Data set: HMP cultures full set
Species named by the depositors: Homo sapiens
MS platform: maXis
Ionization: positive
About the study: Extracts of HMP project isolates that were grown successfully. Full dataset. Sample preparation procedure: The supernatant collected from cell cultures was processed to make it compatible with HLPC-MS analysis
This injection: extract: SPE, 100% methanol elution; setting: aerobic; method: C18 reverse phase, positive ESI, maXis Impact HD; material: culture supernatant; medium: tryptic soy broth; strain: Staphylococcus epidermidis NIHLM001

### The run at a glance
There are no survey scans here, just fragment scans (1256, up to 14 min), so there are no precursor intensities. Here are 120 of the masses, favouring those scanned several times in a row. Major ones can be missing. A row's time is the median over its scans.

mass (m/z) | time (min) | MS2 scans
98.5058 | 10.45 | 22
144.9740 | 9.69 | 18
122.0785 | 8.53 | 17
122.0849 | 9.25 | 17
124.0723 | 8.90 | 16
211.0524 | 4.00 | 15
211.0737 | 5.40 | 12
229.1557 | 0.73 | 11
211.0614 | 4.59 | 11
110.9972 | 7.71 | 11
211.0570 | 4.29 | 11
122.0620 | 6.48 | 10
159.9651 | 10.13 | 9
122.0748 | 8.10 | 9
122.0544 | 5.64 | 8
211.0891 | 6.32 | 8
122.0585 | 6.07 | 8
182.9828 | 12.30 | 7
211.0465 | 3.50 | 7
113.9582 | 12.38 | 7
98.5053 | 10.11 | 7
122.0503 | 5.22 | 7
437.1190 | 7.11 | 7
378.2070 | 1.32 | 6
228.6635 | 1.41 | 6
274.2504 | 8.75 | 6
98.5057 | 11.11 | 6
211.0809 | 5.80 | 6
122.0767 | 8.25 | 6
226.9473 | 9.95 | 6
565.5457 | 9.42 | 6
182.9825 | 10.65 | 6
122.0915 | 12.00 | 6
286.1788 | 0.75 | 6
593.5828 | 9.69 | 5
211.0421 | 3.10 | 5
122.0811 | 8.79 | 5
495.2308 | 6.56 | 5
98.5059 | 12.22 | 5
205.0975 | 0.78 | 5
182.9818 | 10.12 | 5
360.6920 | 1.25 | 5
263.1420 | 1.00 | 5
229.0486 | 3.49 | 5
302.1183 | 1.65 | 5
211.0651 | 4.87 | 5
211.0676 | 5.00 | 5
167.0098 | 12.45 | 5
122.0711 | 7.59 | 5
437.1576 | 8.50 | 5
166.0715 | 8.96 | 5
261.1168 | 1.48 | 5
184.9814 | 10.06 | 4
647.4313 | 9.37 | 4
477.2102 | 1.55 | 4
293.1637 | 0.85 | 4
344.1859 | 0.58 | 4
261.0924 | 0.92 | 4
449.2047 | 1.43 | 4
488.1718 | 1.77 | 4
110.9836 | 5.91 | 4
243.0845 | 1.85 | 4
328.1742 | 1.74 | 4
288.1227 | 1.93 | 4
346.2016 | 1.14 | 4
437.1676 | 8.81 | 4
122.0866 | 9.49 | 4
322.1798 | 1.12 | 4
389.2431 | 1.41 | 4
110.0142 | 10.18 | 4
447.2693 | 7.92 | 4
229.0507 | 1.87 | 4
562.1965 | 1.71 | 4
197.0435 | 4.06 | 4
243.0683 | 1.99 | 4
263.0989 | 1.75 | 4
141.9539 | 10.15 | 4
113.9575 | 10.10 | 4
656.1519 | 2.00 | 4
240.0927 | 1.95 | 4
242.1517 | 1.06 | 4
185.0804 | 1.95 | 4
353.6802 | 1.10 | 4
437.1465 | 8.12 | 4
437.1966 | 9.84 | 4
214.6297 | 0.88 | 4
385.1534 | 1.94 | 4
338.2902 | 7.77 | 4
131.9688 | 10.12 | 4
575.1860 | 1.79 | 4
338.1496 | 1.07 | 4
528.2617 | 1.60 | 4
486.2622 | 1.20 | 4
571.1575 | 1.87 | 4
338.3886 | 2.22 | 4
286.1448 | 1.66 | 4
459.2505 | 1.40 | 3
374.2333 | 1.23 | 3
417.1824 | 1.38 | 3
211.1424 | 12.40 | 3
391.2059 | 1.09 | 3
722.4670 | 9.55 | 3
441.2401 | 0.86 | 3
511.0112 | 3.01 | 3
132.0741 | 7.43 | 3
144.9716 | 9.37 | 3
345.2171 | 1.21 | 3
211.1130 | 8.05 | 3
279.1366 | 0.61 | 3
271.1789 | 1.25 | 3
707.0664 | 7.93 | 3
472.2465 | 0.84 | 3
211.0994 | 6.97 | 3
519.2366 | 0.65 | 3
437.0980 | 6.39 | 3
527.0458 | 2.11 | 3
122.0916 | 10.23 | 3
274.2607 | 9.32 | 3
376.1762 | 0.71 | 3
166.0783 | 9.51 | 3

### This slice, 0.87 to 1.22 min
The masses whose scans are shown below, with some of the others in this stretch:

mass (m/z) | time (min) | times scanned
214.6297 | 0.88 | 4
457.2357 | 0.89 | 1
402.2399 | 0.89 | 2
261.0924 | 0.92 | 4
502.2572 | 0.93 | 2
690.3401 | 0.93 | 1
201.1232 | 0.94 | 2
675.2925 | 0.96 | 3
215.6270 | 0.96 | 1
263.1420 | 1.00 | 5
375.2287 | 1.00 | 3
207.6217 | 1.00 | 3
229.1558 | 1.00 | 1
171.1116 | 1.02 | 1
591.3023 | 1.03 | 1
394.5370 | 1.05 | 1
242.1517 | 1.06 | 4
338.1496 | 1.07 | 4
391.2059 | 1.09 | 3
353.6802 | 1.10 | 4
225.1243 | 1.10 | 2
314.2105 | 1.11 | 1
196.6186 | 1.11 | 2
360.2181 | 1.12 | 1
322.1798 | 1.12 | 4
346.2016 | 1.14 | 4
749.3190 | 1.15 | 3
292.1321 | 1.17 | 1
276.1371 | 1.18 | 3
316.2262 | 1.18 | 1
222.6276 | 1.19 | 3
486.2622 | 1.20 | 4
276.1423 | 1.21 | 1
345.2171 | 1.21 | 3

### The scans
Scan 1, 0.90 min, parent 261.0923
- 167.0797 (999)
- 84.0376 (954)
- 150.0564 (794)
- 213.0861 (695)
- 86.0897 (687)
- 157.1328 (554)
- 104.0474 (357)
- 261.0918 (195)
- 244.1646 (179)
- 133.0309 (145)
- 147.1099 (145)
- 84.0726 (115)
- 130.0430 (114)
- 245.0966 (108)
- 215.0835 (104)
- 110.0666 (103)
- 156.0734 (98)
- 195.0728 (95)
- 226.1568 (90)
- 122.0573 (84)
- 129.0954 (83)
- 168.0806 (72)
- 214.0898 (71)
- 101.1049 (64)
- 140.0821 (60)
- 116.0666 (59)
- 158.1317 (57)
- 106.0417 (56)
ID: Ion formula probably C10H17N2O4S+. The call may need more than this one scan.

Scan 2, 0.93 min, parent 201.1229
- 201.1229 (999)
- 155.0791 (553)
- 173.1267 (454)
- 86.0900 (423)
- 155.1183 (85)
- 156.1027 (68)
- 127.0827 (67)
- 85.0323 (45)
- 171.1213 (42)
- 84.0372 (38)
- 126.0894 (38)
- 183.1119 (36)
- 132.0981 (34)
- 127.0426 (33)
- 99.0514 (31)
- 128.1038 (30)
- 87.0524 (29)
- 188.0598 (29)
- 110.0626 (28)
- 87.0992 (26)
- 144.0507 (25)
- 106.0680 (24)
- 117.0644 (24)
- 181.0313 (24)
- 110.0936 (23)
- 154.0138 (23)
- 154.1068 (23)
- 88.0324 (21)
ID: Precursor loses CO to 173.1267. Ion formula probably C9H17N2O3+. A better scan would help confirm this.

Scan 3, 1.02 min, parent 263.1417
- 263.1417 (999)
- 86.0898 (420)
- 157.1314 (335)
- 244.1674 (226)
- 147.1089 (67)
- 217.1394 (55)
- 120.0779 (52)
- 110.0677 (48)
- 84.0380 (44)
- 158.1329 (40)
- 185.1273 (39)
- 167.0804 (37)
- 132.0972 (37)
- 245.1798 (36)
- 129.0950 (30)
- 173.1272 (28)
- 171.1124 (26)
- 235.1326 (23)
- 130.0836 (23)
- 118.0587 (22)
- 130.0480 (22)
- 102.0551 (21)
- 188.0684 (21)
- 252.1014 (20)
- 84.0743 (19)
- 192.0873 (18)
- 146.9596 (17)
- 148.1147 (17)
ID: Ion formula probably C11H23N2O3S+. A better scan would help confirm this.

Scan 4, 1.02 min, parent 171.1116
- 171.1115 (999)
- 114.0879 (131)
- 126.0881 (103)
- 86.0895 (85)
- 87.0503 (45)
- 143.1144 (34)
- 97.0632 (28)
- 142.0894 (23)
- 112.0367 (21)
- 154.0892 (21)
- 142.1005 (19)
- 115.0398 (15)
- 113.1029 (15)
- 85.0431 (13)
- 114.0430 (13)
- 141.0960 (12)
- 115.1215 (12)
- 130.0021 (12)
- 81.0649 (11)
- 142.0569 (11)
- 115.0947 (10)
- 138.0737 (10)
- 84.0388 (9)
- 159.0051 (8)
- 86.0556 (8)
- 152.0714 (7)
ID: Composition C8H15N2O2+; not identified further. A better scan would help confirm this.

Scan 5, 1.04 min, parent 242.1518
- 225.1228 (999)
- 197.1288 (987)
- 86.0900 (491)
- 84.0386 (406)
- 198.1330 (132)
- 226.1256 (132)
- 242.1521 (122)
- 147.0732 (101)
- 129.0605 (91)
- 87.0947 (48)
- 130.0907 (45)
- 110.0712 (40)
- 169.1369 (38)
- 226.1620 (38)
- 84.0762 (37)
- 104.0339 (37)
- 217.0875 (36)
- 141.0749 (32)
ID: Precursor loses CH3NO to 197.1288. Tentatively CC(C)CC1NC(=O)C(CCC(N)=O)NC1=O or a related isomer (C11H19N3O3, [M+H]+). (p = 0.60) Class: Carboxylic acids and derivatives. A better scan would help confirm this.

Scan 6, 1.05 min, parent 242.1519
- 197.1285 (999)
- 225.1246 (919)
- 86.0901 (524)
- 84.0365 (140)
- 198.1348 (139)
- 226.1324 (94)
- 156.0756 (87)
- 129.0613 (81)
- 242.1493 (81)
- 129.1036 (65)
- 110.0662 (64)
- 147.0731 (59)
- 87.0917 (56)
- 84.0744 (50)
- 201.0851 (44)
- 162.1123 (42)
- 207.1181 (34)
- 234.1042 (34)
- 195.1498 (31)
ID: Precursor loses NH3 to 225.1246. Composition C11H20N3O3+; not identified further. A better scan would help confirm this.

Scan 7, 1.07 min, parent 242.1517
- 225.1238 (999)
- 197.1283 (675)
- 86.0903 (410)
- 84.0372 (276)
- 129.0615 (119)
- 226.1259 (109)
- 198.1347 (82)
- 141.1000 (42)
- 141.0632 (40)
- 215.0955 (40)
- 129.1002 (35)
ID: Precursor loses NH3 to 225.1238. Ion formula probably C11H20N3O3+. A better scan would help confirm this. (p = 0.74)

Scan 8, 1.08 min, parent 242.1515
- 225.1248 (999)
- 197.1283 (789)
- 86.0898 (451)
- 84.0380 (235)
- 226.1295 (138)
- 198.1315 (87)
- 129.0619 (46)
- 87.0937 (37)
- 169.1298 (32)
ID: Precursor loses NH3 to 225.1248, CH3NO to 197.1283. Ion formula probably C11H20N3O3+. A better scan would help confirm this.

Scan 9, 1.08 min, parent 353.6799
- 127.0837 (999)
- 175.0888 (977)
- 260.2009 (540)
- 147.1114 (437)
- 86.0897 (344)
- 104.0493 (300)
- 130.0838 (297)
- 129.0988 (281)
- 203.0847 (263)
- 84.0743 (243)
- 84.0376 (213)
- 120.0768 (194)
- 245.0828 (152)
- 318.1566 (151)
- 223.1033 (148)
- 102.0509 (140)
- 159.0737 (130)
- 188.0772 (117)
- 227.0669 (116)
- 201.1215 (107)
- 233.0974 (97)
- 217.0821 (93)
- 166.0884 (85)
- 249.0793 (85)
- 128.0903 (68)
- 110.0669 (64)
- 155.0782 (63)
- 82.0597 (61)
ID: Low-mass fragments fit 147.1114 C6H15N2O2+, 104.0493 C7H6N+. No formula scored well. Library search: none.

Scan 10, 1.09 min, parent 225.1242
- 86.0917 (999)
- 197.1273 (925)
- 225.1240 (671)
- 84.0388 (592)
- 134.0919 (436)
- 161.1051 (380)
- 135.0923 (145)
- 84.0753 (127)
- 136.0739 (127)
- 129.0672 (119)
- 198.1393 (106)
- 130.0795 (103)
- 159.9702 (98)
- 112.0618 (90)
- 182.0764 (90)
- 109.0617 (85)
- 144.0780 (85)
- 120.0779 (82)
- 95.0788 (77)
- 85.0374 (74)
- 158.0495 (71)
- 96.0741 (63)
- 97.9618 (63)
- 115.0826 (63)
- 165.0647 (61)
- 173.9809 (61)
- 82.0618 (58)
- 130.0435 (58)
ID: Appears at about the same time as scan 5, and together they fit one molecule, C11H19N3O3, as [M+H]+ there and [M+H-NH3]+ here. That would make the ion C11H17N2O3+.

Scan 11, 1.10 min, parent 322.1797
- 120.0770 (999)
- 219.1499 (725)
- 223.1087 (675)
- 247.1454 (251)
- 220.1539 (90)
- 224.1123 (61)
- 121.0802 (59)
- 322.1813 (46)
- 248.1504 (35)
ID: Precursor loses C2H5NO2 to 247.1454. Composition C21H24NO2+; not identified further. May be an in-source fragment. Some main peaks are unassigned, so the spectrum may be mixed.

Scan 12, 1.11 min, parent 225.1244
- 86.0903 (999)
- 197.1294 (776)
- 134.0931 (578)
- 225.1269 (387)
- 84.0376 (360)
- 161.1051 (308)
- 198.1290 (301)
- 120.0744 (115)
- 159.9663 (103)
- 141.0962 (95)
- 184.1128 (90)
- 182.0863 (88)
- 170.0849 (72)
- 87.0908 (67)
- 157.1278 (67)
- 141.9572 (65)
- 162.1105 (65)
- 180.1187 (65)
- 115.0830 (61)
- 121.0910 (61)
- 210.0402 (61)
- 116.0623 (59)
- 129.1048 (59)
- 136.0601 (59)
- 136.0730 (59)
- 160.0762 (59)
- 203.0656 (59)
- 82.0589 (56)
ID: Appears at about the same time as scan 5, and together they fit one molecule, C11H19N3O3, as [M+H]+ there and [M+H-NH3]+ here. So this ion is probably C11H17N2O3+.

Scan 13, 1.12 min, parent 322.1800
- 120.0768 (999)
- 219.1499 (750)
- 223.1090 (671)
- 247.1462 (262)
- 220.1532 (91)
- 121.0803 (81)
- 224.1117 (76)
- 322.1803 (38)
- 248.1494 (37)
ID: Precursor loses C2H5NO2 to 247.1462. Composition C21H24NO2+; not identified further. May be an in-source fragment. Some main peaks are unassigned, so the spectrum may be mixed.

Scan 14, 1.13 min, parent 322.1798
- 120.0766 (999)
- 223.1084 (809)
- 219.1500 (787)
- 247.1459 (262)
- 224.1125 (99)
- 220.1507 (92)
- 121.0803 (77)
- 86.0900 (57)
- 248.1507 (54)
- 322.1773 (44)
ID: Precursor loses C2H5NO2 to 247.1459. Composition C21H24NO2+; not identified further. May be an in-source fragment. Some main peaks are unassigned, so the spectrum may be mixed.

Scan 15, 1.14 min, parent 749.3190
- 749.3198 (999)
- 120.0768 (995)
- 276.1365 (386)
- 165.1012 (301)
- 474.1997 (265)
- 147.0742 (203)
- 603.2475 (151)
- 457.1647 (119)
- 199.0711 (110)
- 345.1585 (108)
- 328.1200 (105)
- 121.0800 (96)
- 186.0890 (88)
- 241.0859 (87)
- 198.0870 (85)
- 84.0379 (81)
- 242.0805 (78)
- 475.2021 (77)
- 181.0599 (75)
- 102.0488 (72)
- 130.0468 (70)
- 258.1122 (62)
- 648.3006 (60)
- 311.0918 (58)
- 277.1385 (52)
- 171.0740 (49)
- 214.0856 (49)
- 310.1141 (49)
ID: Level 4: C38H43F3N8O3S | [M+H]+.

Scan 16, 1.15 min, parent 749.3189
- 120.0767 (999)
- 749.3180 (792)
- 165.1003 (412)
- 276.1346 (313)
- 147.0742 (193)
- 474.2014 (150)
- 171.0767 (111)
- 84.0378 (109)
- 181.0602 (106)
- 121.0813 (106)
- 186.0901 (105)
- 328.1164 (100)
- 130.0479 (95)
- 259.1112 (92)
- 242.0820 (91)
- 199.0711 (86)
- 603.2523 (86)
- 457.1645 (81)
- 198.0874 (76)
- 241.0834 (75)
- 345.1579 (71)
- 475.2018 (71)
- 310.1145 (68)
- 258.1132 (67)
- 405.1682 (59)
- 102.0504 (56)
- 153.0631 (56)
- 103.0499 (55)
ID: Formula C37H42F2N8O7 ([M+H]+), rings plus double bonds: 20. No structure assigned.

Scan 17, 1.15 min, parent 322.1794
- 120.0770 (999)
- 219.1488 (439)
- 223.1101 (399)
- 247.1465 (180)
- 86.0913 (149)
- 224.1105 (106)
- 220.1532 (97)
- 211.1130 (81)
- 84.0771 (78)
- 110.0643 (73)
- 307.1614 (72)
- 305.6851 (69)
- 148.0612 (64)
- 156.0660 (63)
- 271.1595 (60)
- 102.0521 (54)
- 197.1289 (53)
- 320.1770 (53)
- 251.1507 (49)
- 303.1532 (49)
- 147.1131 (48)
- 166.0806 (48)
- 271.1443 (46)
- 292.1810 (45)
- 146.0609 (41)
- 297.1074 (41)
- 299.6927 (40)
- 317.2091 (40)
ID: Precursor loses C2H5NO2 to 247.1465. Formula candidates: C13H28N3O4S+, score 0.26. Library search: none.

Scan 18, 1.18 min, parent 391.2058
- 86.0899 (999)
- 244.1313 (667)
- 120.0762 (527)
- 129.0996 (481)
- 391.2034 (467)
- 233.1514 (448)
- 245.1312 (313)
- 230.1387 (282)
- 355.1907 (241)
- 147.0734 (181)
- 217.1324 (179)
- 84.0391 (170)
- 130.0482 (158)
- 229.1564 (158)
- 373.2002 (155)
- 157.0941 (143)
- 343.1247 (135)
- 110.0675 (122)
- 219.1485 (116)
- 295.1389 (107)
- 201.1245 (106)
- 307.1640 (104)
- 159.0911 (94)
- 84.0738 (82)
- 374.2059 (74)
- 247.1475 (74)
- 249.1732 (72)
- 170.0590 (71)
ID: Low-mass fragments fit 159.0911 C10H11N2+. No formula scored well. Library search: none.

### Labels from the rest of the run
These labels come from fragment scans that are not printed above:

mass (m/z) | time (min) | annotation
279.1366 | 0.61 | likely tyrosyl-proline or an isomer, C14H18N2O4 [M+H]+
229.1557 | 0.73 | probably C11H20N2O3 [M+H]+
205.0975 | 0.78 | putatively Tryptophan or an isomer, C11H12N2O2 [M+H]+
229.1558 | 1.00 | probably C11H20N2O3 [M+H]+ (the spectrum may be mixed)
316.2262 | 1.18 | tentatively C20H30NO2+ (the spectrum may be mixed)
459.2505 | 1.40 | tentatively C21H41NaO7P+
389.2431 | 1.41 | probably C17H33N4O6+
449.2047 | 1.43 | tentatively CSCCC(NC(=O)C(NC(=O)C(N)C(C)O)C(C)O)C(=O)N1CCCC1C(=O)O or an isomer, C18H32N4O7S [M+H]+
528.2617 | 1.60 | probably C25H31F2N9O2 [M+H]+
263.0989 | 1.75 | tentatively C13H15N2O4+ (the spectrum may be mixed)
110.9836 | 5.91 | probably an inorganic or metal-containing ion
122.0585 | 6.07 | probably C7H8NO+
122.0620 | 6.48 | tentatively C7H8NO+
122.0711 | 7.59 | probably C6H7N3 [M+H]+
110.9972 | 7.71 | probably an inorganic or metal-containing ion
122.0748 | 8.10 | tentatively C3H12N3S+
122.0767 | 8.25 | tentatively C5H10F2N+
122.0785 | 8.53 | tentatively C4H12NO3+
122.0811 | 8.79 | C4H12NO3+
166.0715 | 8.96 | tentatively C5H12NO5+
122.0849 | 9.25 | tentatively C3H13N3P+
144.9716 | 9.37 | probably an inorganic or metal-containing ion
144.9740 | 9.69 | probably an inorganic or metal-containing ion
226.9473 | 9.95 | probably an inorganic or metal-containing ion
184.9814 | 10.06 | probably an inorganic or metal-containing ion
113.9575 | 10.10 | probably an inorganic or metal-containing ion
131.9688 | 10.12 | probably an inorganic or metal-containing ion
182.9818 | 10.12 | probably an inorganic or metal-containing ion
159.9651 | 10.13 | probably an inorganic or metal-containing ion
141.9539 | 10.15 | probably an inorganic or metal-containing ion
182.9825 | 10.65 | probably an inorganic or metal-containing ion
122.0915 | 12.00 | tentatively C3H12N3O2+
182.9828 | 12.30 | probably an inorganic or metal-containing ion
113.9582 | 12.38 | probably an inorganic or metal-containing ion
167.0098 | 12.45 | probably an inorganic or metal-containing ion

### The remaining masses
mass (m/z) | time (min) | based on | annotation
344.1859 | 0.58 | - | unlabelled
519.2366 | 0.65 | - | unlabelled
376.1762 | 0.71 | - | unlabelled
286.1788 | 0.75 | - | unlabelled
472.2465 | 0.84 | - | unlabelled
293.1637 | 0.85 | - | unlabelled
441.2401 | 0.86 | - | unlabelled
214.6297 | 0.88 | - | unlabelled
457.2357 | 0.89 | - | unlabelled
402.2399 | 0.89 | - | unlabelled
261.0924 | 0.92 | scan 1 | tentatively C10H17N2O4S+
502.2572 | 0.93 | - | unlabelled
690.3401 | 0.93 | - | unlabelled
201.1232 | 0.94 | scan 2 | tentatively C9H17N2O3+
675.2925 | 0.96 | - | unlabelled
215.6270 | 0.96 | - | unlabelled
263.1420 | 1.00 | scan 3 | tentatively C11H23N2O3S+
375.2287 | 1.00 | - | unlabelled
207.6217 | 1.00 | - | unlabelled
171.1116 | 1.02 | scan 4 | probably C8H15N2O2+
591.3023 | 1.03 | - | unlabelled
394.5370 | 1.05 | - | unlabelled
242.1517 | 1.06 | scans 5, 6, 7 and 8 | tentatively CC(C)CC1NC(=O)C(CCC(N)=O)NC1=O or an isomer, C11H19N3O3 [M+H]+
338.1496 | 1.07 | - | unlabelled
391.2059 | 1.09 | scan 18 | unlabelled
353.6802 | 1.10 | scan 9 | unlabelled
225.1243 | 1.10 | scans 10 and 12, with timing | probably [M+H-NH3]+ of the molecule that gives 242.1517 (tentatively CC(C)CC1NC(=O)C(CCC(N)=O)NC1=O or an isomer)
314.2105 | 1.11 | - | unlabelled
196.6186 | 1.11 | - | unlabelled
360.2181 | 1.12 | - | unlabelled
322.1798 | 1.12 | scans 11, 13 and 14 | probably C21H24NO2+ (the spectrum may be mixed)
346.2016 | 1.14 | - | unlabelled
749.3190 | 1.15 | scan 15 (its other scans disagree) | probably C38H43F3N8O3S [M+H]+
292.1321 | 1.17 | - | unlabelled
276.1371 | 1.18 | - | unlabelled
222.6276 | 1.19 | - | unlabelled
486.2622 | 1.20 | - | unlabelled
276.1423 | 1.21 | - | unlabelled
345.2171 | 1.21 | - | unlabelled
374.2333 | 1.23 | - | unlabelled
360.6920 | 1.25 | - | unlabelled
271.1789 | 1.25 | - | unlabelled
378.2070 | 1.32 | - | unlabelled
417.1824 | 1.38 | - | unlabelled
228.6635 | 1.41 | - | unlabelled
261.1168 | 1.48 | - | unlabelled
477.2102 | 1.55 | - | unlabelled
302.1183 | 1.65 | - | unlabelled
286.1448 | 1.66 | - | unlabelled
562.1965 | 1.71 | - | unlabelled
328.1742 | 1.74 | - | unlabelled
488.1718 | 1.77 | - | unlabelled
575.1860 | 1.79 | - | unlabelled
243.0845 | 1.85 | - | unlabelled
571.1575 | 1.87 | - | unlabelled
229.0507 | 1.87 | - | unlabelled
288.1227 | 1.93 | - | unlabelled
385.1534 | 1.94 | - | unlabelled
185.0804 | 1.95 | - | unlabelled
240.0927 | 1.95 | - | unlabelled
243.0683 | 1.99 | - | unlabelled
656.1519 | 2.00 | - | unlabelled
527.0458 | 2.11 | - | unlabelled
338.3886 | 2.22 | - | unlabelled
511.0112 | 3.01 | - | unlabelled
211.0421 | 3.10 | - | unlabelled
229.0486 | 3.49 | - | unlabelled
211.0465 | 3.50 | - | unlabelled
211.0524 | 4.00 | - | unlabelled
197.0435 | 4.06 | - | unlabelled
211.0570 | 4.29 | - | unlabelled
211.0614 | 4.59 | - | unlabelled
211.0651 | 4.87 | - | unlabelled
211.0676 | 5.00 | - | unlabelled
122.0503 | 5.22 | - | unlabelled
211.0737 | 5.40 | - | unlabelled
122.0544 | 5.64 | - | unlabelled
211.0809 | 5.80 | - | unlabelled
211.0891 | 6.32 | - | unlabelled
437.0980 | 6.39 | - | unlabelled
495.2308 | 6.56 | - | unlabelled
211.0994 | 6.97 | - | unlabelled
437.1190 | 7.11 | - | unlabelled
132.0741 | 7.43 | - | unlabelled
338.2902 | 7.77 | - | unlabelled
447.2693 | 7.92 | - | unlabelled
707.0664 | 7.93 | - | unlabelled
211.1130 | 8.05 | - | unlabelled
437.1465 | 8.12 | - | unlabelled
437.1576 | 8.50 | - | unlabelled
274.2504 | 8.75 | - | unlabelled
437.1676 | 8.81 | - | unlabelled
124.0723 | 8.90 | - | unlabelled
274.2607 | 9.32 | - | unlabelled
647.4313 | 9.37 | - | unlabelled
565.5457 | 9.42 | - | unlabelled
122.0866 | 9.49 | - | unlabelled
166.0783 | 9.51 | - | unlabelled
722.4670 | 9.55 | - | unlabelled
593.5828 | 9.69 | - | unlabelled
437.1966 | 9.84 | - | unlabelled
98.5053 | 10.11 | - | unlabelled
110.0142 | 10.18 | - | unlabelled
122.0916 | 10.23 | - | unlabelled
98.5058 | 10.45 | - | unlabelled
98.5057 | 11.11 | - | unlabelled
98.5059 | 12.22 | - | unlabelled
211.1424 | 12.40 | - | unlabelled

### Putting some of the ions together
- At 1.06 min, 2 masses probably come from one molecule, tentatively CC(C)CC1NC(=O)C(CCC(N)=O)NC1=O or an isomer (C11H19N3O3): 242.1517 [M+H]+ and 225.1243 [M+H-NH3]+.